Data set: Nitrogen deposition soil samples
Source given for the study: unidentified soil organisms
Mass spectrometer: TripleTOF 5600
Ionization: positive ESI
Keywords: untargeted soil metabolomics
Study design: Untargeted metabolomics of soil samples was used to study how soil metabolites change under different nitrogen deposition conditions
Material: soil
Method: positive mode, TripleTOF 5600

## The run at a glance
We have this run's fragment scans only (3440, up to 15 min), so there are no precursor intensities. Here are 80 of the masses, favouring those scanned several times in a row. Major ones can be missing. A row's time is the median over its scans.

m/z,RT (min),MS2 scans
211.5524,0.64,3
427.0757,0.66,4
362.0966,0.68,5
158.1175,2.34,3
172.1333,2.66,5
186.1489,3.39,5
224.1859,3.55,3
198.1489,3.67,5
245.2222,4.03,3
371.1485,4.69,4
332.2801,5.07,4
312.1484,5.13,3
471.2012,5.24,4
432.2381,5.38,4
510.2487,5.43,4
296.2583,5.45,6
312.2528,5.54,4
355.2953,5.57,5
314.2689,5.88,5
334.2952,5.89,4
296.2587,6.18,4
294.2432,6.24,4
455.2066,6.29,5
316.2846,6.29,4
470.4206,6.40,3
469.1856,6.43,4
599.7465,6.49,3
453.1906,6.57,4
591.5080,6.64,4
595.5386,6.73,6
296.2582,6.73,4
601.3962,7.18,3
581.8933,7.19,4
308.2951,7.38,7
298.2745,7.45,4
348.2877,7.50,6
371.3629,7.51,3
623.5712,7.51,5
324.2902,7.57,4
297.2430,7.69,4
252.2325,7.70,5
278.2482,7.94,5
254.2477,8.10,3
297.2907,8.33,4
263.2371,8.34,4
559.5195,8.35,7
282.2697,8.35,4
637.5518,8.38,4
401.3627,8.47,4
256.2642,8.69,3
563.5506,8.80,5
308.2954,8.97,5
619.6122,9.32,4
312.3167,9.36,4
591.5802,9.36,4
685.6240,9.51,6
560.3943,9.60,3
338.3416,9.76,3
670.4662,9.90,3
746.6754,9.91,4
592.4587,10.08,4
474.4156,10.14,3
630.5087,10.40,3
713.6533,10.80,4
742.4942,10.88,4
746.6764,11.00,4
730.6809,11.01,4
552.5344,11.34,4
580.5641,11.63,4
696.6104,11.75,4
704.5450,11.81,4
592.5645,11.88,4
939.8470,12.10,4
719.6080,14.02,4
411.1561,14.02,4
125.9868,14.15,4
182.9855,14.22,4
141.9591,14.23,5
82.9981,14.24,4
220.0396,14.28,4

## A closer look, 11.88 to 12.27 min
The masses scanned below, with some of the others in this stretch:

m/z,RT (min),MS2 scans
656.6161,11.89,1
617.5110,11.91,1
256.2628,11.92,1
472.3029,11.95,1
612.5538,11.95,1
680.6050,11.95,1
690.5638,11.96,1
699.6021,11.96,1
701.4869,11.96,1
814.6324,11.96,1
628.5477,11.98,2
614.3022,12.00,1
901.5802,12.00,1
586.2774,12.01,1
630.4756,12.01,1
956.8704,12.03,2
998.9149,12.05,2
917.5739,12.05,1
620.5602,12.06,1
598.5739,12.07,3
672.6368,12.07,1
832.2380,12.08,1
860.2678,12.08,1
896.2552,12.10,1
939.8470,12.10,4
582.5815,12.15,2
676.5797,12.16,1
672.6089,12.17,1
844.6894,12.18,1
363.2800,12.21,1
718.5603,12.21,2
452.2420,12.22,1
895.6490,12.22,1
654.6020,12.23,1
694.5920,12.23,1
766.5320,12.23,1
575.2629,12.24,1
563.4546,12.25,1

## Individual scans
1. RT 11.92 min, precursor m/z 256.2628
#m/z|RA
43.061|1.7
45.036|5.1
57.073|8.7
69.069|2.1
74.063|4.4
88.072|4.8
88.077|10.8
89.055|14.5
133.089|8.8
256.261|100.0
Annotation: By mass alone: 88.077 C4H10NO+, 69.069 C5H9+.

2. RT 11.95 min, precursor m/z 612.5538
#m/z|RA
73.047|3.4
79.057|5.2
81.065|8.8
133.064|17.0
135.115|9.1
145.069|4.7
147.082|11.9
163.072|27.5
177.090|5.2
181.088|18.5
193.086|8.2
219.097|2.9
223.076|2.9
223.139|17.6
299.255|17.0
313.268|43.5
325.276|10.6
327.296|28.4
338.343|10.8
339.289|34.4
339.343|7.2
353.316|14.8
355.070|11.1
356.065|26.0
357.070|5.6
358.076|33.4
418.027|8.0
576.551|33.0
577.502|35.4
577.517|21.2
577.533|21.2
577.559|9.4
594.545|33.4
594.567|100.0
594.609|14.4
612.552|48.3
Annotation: Ion formula probably C37H74NO5+.

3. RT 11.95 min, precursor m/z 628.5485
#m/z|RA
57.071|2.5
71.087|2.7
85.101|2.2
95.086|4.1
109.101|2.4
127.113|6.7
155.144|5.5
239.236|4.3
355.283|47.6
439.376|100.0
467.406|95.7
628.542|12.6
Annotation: Level 3: TG 34:0 | C37H70O6 | [M+NH4]+. Sum composition; the individual chains are not resolved.

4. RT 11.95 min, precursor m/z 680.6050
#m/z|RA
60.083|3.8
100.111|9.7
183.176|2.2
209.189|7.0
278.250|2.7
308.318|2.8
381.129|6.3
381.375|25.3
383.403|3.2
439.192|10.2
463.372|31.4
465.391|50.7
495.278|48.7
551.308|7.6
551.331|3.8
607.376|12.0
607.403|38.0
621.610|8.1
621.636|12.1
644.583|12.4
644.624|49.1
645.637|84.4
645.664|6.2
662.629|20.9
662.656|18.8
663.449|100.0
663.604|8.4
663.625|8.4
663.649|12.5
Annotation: Losses from the precursor: HCl to 644.624, 2 H2O to 644.583. By mass alone: 100.111 C6H14N+.

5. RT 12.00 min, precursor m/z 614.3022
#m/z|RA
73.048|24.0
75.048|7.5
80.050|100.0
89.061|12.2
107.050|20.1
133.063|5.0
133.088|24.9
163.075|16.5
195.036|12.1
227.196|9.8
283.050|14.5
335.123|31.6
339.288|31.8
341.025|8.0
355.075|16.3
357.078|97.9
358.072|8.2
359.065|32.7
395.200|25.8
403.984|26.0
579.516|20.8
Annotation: By mass alone: 89.061 C4H9O2+, 80.050 C5H6N+.

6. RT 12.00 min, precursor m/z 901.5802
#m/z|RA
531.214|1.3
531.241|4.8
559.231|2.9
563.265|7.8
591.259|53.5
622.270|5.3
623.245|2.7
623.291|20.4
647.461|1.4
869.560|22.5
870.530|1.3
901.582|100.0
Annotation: Ion formula probably C56H77N4O6+. Confidence 0.68.

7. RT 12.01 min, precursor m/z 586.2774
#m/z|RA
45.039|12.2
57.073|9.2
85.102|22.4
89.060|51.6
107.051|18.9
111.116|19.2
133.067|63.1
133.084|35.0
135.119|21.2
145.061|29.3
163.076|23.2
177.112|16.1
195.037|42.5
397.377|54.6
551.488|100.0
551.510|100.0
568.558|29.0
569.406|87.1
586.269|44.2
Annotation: By mass alone: 111.116 C8H15+, 89.060 C4H9O2+, 85.102 C6H13+.

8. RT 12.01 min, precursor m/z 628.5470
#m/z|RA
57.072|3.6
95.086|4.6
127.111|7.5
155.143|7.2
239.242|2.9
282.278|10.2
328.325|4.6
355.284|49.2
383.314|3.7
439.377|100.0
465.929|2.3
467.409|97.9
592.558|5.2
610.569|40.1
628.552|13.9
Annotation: C37H74NO6+; most likely C37H70O6 as [M+NH4]+. No structure assigned. Confidence 0.94.

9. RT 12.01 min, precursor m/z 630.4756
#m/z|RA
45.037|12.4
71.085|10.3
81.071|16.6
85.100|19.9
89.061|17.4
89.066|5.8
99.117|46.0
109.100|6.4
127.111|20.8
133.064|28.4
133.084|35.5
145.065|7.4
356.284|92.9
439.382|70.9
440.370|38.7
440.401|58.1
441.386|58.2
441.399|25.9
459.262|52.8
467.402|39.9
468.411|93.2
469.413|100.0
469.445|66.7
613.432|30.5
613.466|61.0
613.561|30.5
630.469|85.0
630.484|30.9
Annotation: By mass alone: 99.117 C7H15+, 89.061 C4H9O2+, 85.100 C6H13+, 81.071 C6H9+, 71.085 C5H11+.

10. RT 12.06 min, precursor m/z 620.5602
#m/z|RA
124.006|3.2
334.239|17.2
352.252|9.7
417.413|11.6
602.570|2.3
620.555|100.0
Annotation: Composition C37H75NNaO4+; not identified further. This ion alone may not settle the call.

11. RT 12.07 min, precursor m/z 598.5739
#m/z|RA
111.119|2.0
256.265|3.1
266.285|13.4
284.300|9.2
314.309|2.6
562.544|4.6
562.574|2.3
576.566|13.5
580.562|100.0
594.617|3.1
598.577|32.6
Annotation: C37H76NO4+; most likely C37H75NO4 as [M+H]+. No structure assigned. Confidence 0.97.

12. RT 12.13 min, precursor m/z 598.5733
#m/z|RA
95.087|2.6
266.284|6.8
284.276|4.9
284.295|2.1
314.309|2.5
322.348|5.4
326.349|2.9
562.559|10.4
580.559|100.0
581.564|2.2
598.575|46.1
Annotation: Ion formula probably C37H76NO4+. This scan alone may not settle the call.

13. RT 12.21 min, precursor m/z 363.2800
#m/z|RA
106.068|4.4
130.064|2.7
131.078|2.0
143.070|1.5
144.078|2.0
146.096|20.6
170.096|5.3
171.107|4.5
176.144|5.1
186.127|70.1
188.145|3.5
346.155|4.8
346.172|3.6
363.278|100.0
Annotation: Tentatively Bis(2,6-diisopropylphenyl)carbodiimide, CC(C)c1cccc(C(C)C)c1N=C=Nc1c(C(C)C)cccc1C(C)C or a related isomer (C25H34N2, [M+H]+). Confidence 0.63.
Structure candidates for C25H34N2 [M+H]+, most likely first:
  35% Bis(2,6-diisopropylphenyl)carbodiimide, CC(C)c1cccc(C(C)C)c1N=C=Nc1c(C(C)C)cccc1C(C)C
  4% N,N'-bis[2,3-di(propan-2-yl)phenyl]methanediimine, CC(C)c1cccc(N=C=Nc2cccc(C(C)C)c2C(C)C)c1C(C)C
  4% CC(C)c1ccc(N=C=Nc2c(C(C)C)cccc2C(C)C)c(C(C)C)c1
  57% something else

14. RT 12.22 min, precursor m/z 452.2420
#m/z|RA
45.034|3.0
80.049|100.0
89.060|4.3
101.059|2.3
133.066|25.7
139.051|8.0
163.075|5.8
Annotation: Candidate ion formulas, none certain: C20H39NO8P+ 0.27.

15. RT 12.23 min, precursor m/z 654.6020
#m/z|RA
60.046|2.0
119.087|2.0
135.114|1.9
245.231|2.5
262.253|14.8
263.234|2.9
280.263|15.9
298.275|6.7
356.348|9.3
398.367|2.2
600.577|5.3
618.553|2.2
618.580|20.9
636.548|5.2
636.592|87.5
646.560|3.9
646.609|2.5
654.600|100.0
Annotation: Composition C40H80NO5+; not identified further. Confidence 1.00.

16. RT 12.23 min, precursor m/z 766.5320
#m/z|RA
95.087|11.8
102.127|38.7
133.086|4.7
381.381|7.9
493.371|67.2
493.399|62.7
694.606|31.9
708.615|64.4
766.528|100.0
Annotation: By mass alone: 102.127 C6H16N+, 95.087 C7H11+.

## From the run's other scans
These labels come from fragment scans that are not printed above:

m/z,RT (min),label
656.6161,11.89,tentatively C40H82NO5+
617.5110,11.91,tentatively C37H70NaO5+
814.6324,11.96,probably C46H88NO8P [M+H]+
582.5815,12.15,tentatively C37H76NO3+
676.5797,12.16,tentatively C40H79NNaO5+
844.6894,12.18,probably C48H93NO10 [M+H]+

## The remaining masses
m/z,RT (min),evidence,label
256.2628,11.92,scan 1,unknown
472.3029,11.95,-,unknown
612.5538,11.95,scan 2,tentatively C37H74NO5+
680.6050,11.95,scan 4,unknown
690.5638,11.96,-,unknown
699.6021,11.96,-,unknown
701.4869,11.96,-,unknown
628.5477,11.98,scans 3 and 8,"TG 34:0, C37H70O6 [M+NH4]+"
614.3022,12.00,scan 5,unknown
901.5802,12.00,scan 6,tentatively C56H77N4O6+
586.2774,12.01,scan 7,unknown
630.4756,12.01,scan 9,unknown
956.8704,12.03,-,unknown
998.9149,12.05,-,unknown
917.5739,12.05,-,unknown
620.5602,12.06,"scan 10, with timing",probably [M+Na]+ of the molecule that gives 598.5739 (C37H75NO4)
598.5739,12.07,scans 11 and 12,probably C37H75NO4 [M+H]+
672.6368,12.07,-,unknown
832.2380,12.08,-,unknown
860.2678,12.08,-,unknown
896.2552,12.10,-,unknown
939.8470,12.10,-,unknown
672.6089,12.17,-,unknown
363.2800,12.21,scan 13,"tentatively Bis(2,6-diisopropylphenyl)carbodiimide or an isomer, C25H34N2 [M+H]+, usually a lab contaminant"
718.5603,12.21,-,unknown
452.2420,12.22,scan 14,unknown
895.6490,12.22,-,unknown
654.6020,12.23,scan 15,C40H80NO5+
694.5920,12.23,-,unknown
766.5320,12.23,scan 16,unknown
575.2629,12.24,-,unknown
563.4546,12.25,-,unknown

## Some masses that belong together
- At 12.07 min, 2 masses probably come from one molecule, C37H75NO4: 598.5739 [M+H]+ and 620.5602 [M+Na]+.